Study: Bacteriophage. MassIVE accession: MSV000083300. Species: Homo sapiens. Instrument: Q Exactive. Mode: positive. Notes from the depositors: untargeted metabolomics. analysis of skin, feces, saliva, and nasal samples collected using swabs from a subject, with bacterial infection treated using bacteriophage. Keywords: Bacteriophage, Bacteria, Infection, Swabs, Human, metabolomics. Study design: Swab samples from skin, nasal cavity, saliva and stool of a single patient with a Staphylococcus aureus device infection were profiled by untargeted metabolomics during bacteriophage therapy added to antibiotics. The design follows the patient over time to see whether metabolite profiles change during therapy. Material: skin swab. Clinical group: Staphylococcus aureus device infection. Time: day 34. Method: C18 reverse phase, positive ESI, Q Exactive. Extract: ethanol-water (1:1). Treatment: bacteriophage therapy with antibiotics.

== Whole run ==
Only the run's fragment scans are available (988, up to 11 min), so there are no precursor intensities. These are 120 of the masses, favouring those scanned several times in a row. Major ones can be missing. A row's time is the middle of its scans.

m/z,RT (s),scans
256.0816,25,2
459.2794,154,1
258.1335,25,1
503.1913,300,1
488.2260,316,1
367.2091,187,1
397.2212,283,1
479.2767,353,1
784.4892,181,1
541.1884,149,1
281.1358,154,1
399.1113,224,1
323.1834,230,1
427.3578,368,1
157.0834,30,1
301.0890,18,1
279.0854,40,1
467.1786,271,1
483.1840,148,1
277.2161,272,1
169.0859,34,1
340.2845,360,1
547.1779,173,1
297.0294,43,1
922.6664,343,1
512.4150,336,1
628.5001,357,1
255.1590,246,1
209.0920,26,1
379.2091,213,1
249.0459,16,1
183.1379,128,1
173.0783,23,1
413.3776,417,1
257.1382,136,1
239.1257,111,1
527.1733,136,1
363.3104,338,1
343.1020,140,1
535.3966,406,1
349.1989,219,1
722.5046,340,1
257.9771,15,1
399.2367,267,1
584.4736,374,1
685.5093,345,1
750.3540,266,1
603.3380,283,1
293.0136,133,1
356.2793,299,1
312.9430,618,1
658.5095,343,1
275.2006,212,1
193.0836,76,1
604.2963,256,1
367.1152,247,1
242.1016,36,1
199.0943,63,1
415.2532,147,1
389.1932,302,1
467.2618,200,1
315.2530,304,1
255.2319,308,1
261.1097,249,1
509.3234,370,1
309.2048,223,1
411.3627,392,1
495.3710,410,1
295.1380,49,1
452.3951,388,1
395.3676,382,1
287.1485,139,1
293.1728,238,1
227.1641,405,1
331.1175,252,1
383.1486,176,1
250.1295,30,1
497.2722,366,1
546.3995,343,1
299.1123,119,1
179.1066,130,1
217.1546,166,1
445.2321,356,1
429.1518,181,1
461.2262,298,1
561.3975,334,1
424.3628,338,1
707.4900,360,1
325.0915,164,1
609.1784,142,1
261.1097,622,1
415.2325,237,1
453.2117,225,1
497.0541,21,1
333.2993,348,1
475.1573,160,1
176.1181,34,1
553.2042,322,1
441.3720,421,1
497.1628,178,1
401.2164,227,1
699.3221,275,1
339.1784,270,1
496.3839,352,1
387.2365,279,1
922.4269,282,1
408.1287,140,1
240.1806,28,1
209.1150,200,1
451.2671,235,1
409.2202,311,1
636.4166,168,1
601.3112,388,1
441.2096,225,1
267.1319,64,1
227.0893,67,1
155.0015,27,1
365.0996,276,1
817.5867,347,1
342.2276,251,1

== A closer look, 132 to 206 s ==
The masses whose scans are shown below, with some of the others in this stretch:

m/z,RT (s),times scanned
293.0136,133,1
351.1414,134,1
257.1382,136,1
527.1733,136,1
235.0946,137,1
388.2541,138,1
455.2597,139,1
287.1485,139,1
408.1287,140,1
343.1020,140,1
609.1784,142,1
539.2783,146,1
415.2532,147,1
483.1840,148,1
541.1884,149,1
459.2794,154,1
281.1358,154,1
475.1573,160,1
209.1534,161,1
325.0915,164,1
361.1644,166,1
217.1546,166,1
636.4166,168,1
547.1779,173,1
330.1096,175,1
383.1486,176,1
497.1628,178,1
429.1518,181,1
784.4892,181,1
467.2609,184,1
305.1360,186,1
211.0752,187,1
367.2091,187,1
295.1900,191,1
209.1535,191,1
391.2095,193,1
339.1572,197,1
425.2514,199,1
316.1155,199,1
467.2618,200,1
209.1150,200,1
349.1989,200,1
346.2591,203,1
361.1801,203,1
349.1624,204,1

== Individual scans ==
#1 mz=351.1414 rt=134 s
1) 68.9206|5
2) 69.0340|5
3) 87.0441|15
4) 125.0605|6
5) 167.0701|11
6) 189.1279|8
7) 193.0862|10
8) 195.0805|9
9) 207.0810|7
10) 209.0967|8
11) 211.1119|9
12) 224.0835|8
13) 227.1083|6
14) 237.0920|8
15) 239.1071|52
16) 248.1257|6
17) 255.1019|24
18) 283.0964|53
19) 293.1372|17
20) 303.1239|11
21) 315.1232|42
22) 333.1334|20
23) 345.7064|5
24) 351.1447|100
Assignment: Reads as calcium adduct ion (CaC12H27N2O7+).

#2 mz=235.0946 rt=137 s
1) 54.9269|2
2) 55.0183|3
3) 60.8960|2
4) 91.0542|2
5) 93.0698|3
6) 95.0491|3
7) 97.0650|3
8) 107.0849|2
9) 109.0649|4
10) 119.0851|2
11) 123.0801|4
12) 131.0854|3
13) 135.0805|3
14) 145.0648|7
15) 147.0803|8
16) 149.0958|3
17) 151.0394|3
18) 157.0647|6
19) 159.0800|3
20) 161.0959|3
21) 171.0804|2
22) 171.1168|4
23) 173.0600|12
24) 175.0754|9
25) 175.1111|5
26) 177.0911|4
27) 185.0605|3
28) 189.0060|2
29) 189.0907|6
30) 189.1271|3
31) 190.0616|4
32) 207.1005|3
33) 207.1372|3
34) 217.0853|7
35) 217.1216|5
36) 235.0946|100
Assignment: Mass differences fit H2O to 217.0853, CO to 207.1005. By mass alone: 159.0800 C11H11O+, 149.0958 C10H13O+, 135.0805 C9H11O+, 131.0854 C10H11+, 123.0801 C8H11O+, 119.0851 C9H11+, 109.0649 C7H9O+, 97.0650 C6H9O+, 95.0491 C6H7O+, 93.0698 C7H9+, 91.0542 C7H7+, 55.0183 C3H3O+. Often a marker: 91.0542 (benzyl or tropylium); isomers are possible.

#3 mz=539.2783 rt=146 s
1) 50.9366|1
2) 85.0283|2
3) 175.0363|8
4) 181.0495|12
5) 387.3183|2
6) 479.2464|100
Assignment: Ranked ion formulas (unconfirmed): C21H44N2NaO12+ 0.09.

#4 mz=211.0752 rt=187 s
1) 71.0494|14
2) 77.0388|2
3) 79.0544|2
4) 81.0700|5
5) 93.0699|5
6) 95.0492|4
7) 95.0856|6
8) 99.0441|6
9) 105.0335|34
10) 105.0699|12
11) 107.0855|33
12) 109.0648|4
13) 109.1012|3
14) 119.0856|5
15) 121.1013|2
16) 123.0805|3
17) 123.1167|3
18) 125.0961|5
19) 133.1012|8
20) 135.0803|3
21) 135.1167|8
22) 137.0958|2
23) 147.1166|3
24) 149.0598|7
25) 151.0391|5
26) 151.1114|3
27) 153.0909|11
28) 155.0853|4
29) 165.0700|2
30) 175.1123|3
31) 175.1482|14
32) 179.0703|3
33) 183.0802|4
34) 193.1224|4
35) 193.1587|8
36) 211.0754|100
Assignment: Likely formula C14H10O2 ([M+H]+, ion C14H11O2+).

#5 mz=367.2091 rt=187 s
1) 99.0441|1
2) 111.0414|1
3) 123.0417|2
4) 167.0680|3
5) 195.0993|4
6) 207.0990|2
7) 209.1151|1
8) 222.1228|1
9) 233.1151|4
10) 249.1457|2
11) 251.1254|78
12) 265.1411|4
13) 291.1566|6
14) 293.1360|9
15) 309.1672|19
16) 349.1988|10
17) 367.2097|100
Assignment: Likely formula C18H32O6 ([M+Na]+, ion C18H32NaO6+).
Peaks:
167.0680 C7H12NaO3+
195.0993 C9H16NaO3+ (C9H16O3 lost)
233.1151 C12H18NaO3+ (C6H14O3 lost)
251.1254 C12H20NaO4+ (C6H12O2 lost)
265.1411 C13H22NaO4+ (C5H10O2 lost)
291.1566 C15H24NaO4+ (C3H8O2 lost)
293.1360 C14H22NaO5+ (C4H10O lost)
309.1672 C15H26NaO5+ (C3H6O lost)
349.1988 C18H30NaO5+ (H2O lost)
367.2097 C18H32NaO6+ (precursor)

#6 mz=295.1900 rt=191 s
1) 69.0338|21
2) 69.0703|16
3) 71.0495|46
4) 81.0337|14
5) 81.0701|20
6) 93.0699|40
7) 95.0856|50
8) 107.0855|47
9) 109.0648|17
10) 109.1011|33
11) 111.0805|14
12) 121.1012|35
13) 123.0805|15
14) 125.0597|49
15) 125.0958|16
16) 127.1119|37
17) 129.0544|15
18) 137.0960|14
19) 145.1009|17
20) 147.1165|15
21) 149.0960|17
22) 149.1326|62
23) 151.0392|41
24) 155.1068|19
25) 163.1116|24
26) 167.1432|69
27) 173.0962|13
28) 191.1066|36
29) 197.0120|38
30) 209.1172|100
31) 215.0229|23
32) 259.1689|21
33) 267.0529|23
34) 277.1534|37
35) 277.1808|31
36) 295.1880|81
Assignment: Likely formula C17H26O4 ([M+H]+, ion C17H27O4+).
Peaks:
69.0338 C4H5O+
69.0703 C5H9+
71.0495 C4H7O+
81.0337 C5H5O+
81.0701 C6H9+
93.0699 C7H9+
95.0856 C7H11+
107.0855 C8H11+ (C9H16O4 lost)
109.0648 C7H9O+ (C10H18O3 lost)
109.1011 C8H13+ (C9H14O4 lost)
111.0805 C7H11O+ (C10H16O3 lost)
121.1012 C9H13+ (C8H14O4 lost)
123.0805 C8H11O+ (C9H16O3 lost)
125.0597 C7H9O2+ (C10H18O2 lost)
125.0958 C8H13O+ (C9H14O3 lost)
127.1119 C8H15O+ (C9H12O3 lost)
129.0544 C6H9O3+ (C11H18O lost)
137.0960 C9H13O+ (C8H14O3 lost)
145.1009 C11H13+ (C6H14O4 lost)
147.1165 C11H15+ (C6H12O4 lost)
149.0960 C10H13O+ (C7H14O3 lost)
149.1326 C11H17+ (C6H10O4 lost)
151.0392 C8H7O3+ (C9H20O lost)
155.1068 C9H15O2+ (C8H12O2 lost)
163.1116 C11H15O+ (C6H12O3 lost)
167.1432 C11H19O+ (C6H8O3 lost)
191.1066 C12H15O2+ (C5H12O2 lost)
209.1172 C12H17O3+ (C5H10O lost)
259.1689 C17H23O2+ (2 H2O lost)
277.1808 C17H25O3+ (H2O lost)
295.1880 C17H27O4+ (precursor)

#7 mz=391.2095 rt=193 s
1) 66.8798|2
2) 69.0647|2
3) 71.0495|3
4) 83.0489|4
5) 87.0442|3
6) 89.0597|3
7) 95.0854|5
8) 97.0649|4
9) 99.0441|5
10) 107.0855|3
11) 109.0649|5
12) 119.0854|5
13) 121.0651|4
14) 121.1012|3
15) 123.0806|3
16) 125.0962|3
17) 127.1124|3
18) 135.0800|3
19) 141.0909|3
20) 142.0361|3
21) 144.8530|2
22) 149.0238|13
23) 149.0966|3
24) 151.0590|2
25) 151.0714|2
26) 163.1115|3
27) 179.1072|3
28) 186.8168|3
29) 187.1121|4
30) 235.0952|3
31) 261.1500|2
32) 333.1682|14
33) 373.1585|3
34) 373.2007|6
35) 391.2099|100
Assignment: Ion formula probably C20H32NaO6+.
Peaks:
71.0495 C4H7O+
83.0489 C5H7O+
87.0442 C4H7O2+
89.0597 C4H9O2+
95.0854 C7H11+
97.0649 C6H9O+
99.0441 C5H7O2+
107.0855 C8H11+
109.0649 C7H9O+
119.0854 C9H11+
121.0651 C8H9O+
121.1012 C9H13+
123.0806 C8H11O+
125.0962 C8H13O+
127.1124 C8H15O+
135.0800 C9H11O+
141.0909 C8H13O2+
149.0238 C8H5O3+
149.0966 C10H13O+
163.1115 C11H15O+
179.1072 C11H15O2+
187.1121 C13H15O+
333.1682 C17H26NaO5+ (C3H6O lost)
391.2099 C20H32NaO6+ (precursor)

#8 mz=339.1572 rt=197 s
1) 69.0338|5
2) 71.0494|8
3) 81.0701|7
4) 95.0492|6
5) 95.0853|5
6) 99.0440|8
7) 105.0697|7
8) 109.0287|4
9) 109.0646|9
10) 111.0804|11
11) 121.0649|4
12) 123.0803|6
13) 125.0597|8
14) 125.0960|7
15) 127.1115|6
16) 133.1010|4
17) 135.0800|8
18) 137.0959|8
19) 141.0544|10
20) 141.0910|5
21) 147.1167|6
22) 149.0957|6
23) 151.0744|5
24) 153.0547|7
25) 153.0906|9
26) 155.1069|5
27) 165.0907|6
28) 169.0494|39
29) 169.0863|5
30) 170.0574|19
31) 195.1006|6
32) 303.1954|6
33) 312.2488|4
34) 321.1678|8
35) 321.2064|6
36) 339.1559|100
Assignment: By mass alone: 169.0863 C9H13O3+, 169.0494 C8H9O4+, 155.1069 C9H15O2+, 153.0547 C8H9O3+, 149.0957 C10H13O+, 147.1167 C11H15+, 141.0910 C8H13O2+, 141.0544 C7H9O3+, 137.0959 C9H13O+, 133.1010 C10H13+, 127.1115 C8H15O+, 125.0960 C8H13O+, 125.0597 C7H9O2+, 123.0803 C8H11O+, 121.0649 C8H9O+, 111.0804 C7H11O+, 109.0646 C7H9O+, 109.0287 C6H5O2+, 105.0697 C8H9+, 99.0440 C5H7O2+, 95.0853 C7H11+, 95.0492 C6H7O+, 81.0701 C6H9+, 71.0494 C4H7O+, 69.0338 C4H5O+.

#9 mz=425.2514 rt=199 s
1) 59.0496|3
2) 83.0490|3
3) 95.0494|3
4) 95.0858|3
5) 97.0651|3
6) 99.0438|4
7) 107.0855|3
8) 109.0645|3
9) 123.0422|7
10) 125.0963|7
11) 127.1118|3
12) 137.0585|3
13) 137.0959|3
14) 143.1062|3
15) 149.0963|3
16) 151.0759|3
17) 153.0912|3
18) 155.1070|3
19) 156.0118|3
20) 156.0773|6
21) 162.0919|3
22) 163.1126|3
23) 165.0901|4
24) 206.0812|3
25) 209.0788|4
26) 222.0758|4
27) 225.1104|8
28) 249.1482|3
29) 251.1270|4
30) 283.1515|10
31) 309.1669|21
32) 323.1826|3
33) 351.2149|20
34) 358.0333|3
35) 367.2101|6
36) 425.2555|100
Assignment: By mass alone: 156.0773 C6H10N3O2+, 155.1070 C9H15O2+, 153.0912 C9H13O2+, 149.0963 C10H13O+, 137.0959 C9H13O+, 127.1118 C8H15O+, 125.0963 C8H13O+, 109.0645 C7H9O+, 107.0855 C8H11+, 99.0438 C5H7O2+, 97.0651 C6H9O+, 95.0858 C7H11+, 95.0494 C6H7O+, 83.0490 C5H7O+, 59.0496 C3H7O+.

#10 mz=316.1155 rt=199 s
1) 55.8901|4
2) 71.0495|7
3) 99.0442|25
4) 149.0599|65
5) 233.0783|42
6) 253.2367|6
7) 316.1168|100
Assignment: Ranked ion formulas (unconfirmed): C10H23NO8P+ 0.75; C15H19NNaO5+ 0.12. Assuming C10H23NO8P+: peaks explained: 233.0783 C6H18O7P+, 149.0599 C9H9O2+, 99.0442 C5H7O2+, 71.0495 C4H7O+.

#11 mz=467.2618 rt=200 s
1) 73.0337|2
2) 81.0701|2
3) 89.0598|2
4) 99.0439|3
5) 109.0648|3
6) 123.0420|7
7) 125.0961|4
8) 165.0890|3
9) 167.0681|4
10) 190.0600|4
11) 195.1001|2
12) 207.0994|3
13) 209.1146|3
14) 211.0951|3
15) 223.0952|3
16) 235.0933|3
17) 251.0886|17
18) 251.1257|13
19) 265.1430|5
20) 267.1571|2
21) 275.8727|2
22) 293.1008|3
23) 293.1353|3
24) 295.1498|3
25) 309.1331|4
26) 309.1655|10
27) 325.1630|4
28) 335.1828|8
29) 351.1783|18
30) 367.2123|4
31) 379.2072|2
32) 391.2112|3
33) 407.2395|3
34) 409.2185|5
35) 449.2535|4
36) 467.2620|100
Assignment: Likely formula C23H40O8 ([M+Na]+, ion C23H40NaO8+).
Peaks:
81.0701 C6H9+
89.0598 C4H9O2+
99.0439 C5H7O2+
109.0648 C7H9O+
123.0420 C5H8NaO2+
125.0961 C8H13O+
165.0890 C8H14NaO2+
167.0681 C7H12NaO3+
190.0600 C9H11NaO3+•
195.1001 C9H16NaO3+
207.0994 C10H16NaO3+
209.1146 C10H18NaO3+
211.0951 C9H16NaO4+
235.0933 C11H16NaO4+
251.0886 C11H16NaO5+
251.1257 C12H20NaO4+
265.1430 C15H21O4+
267.1571 C13H24NaO4+
293.1353 C14H22NaO5+ (C9H18O3 lost)
325.1630 C15H26NaO6+ (C8H14O2 lost)
335.1828 C17H28NaO5+ (C6H12O3 lost)
351.1783 C17H28NaO6+ (C6H12O2 lost)
367.2123 C20H31O6+
407.2395 C21H36NaO6+ (C2H4O2 lost)
467.2620 C23H40NaO8+ (precursor)

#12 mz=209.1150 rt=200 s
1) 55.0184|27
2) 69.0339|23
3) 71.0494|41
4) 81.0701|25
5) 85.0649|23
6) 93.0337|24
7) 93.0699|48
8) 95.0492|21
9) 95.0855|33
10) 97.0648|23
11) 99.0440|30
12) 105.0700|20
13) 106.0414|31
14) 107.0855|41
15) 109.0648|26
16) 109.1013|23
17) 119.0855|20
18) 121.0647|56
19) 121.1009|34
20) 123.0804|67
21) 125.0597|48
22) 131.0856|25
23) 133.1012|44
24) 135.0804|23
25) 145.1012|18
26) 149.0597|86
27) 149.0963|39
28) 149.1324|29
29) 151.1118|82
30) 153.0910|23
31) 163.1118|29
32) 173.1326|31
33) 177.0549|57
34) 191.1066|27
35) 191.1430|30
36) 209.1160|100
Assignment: Ion formula probably C10H18NaO3+. This spectrum alone may not be enough to confirm it.
Peaks:
55.0184 C3H3O+ (C7H15NaO2 lost)
69.0339 C4H5O+ (C6H13NaO2 lost)
71.0494 C4H7O+ (C6H11NaO2 lost)
81.0701 C6H9+ (C4H9NaO3 lost)
85.0649 C5H9O+ (C5H9NaO2 lost)
93.0337 C6H5O+
93.0699 C7H9+
95.0492 C6H7O+
95.0855 C7H11+ (C3H7NaO3 lost)
97.0648 C6H9O+ (C4H9NaO2 lost)
99.0440 C5H7O2+ (C5H11NaO lost)
105.0700 C8H9+
107.0855 C8H11+
109.0648 C7H9O+
109.1013 C8H13+ (C2H5NaO3 lost)
119.0855 C9H11+
121.0647 C8H9O+
121.1009 C9H13+
123.0804 C8H11O+
125.0597 C7H9O2+
131.0856 C10H11+
133.1012 C10H13+
135.0804 C9H11O+
149.0963 C10H13O+
151.1118 C10H15O+
153.0910 C9H13O2+
209.1160 C10H18NaO3+ (precursor)

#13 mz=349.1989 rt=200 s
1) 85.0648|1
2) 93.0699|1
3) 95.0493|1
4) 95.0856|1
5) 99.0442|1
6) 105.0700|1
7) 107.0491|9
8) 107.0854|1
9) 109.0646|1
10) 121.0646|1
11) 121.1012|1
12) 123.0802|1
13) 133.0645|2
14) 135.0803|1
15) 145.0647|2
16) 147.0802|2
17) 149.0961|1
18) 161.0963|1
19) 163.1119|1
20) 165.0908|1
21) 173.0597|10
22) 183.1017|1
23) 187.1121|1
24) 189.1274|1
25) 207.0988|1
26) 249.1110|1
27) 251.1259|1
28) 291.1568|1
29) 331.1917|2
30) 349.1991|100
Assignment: Ion formula probably C18H30NaO5+. This spectrum alone may not be enough to confirm it.
Peaks:
85.0648 C5H9O+
93.0699 C7H9+
95.0493 C6H7O+
95.0856 C7H11+
99.0442 C5H7O2+
105.0700 C8H9+
107.0491 C7H7O+
107.0854 C8H11+
109.0646 C7H9O+
121.0646 C8H9O+
121.1012 C9H13+
123.0802 C8H11O+
133.0645 C9H9O+
135.0803 C9H11O+
145.0647 C10H9O+
147.0802 C10H11O+
149.0961 C10H13O+
161.0963 C11H13O+
163.1119 C11H15O+ (C7H15NaO4 lost)
165.0908 C10H13O2+ (C8H17NaO3 lost)
173.0597 C11H9O2+
183.1017 C10H15O3+ (C8H15NaO2 lost)
187.1121 C13H15O+
189.1274 C13H17O+
207.0988 C10H16NaO3+ (C8H14O2 lost)
251.1259 C12H20NaO4+ (C6H10O lost)
291.1568 C15H24NaO4+ (C3H6O lost)
349.1991 C18H30NaO5+ (precursor)

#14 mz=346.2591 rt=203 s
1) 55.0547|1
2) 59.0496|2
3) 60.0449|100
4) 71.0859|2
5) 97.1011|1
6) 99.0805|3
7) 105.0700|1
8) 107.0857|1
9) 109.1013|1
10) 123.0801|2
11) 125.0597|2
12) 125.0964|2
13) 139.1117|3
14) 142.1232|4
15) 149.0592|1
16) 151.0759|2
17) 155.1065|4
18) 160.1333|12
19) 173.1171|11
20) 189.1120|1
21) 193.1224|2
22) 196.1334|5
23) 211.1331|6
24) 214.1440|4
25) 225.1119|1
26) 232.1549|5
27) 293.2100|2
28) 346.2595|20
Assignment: Ion formula probably C18H36NO5+. A better scan would help confirm this.
Peaks:
155.1065 C9H15O2+ (C9H21NO3 lost)
160.1333 C8H18NO2+ (C10H18O3 lost)
173.1171 C9H17O3+ (C9H19NO2 lost)
232.1549 C11H22NO4+ (C7H14O lost)
346.2595 C18H36NO5+ (precursor)

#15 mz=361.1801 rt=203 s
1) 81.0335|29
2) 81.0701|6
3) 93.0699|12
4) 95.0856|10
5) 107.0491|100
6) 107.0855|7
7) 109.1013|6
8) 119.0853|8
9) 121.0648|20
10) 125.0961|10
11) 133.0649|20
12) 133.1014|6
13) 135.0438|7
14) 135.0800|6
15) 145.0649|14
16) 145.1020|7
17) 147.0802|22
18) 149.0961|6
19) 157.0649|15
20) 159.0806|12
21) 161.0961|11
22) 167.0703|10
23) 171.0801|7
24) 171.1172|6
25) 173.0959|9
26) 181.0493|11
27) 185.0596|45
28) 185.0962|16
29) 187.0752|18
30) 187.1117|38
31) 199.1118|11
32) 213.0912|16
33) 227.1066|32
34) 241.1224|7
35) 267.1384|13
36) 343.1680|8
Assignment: Ion formula probably C16H29N2O5S+. Another ion of the same compound would help confirm this.
Peaks:
81.0335 C5H5O+
81.0701 C6H9+
93.0699 C7H9+
95.0856 C7H11+
107.0491 C7H7O+
107.0855 C8H11+
109.1013 C8H13+
119.0853 C9H11+
121.0648 C8H9O+
125.0961 C8H13O+
133.0649 C9H9O+
133.1014 C10H13+
135.0438 C8H7O2+
135.0800 C9H11O+
145.0649 C10H9O+
145.1020 C11H13+
147.0802 C10H11O+
149.0961 C10H13O+
157.0649 C11H9O+
159.0806 C11H11O+
161.0961 C11H13O+
167.0703 C9H11O3+ (C7H18N2O2S lost)
171.0801 C12H11O+
171.1172 C13H15+
173.0959 C12H13O+
181.0493 C9H9O4+
185.0962 C13H13O+
187.0752 C12H11O2+
187.1117 C13H15O+
199.1118 C14H15O+
241.1224 C8H21N2O4S+ (C8H8O lost)
343.1680 C16H27N2O4S+ (H2O lost)

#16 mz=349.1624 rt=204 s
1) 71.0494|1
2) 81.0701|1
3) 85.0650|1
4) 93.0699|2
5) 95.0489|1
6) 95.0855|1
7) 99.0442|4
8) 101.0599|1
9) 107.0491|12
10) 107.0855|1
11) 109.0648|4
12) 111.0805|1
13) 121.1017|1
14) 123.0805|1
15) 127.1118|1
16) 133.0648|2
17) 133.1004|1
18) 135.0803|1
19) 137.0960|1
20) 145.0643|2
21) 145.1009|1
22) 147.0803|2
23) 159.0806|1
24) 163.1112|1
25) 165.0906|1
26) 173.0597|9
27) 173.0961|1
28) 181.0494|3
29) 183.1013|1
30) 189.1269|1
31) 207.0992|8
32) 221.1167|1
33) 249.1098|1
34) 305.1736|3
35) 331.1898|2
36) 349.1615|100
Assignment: Ion formula probably C17H26NaO6+. Another ion of the same compound would help confirm this.
Peaks:
71.0494 C4H7O+
81.0701 C6H9+
85.0650 C5H9O+
93.0699 C7H9+
95.0489 C6H7O+
95.0855 C7H11+
99.0442 C5H7O2+
101.0599 C5H9O2+
107.0491 C7H7O+
107.0855 C8H11+
109.0648 C7H9O+
111.0805 C7H11O+
121.1017 C9H13+
123.0805 C8H11O+
127.1118 C8H15O+
133.0648 C9H9O+
133.1004 C10H13+
135.0803 C9H11O+
137.0960 C9H13O+
145.0643 C10H9O+
145.1009 C11H13+
147.0803 C10H11O+
159.0806 C11H11O+
163.1112 C11H15O+ (C6H11NaO5 lost)
165.0906 C10H13O2+ (C7H13NaO4 lost)
173.0597 C11H9O2+
173.0961 C12H13O+
181.0494 C9H9O4+ (C8H17NaO2 lost)
183.1013 C10H15O3+ (C7H11NaO3 lost)
189.1269 C13H17O+ (C4H9NaO5 lost)
207.0992 C10H16NaO3+ (C7H10O3 lost)
221.1167 C13H17O3+ (C4H9NaO3 lost)
249.1098 C12H18NaO4+ (C5H8O2 lost)
349.1615 C17H26NaO6+ (precursor)

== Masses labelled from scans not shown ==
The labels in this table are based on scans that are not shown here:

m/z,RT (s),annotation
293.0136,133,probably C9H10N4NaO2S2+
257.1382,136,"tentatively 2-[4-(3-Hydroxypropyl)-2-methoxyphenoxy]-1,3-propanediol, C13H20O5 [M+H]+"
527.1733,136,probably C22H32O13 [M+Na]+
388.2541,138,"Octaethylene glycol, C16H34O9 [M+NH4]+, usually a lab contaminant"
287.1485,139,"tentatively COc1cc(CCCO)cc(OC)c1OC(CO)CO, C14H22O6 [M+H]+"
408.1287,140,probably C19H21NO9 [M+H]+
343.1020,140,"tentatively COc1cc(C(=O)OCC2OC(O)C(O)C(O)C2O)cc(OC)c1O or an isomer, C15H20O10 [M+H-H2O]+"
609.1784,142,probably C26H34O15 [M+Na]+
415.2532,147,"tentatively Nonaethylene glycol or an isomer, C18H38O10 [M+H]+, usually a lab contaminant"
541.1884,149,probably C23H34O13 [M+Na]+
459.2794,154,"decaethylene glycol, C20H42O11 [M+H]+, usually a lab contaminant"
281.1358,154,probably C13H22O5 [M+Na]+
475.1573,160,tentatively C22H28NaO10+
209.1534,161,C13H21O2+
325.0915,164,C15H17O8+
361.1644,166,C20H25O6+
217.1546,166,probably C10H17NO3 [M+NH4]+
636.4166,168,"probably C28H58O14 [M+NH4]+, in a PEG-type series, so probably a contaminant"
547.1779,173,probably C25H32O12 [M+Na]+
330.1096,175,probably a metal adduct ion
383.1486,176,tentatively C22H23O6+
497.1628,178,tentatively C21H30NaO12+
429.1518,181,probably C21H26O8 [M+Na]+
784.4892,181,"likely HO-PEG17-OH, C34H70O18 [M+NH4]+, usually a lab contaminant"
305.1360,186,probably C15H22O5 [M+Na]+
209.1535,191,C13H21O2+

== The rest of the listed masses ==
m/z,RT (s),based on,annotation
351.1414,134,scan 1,probably a calcium adduct ion
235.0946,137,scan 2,not assigned
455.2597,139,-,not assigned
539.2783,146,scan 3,not assigned
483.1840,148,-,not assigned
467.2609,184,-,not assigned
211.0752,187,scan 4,probably C14H10O2 [M+H]+
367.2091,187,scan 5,probably C18H32O6 [M+Na]+
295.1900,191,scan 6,probably C17H26O4 [M+H]+
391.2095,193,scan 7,tentatively C20H32NaO6+
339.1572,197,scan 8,not assigned
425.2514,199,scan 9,not assigned
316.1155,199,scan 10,not assigned
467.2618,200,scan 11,probably C23H40O8 [M+Na]+
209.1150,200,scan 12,tentatively C10H18NaO3+
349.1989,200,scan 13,tentatively C18H30NaO5+
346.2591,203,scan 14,tentatively C18H36NO5+
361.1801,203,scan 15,tentatively C16H29N2O5S+
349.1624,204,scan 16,tentatively C17H26NaO6+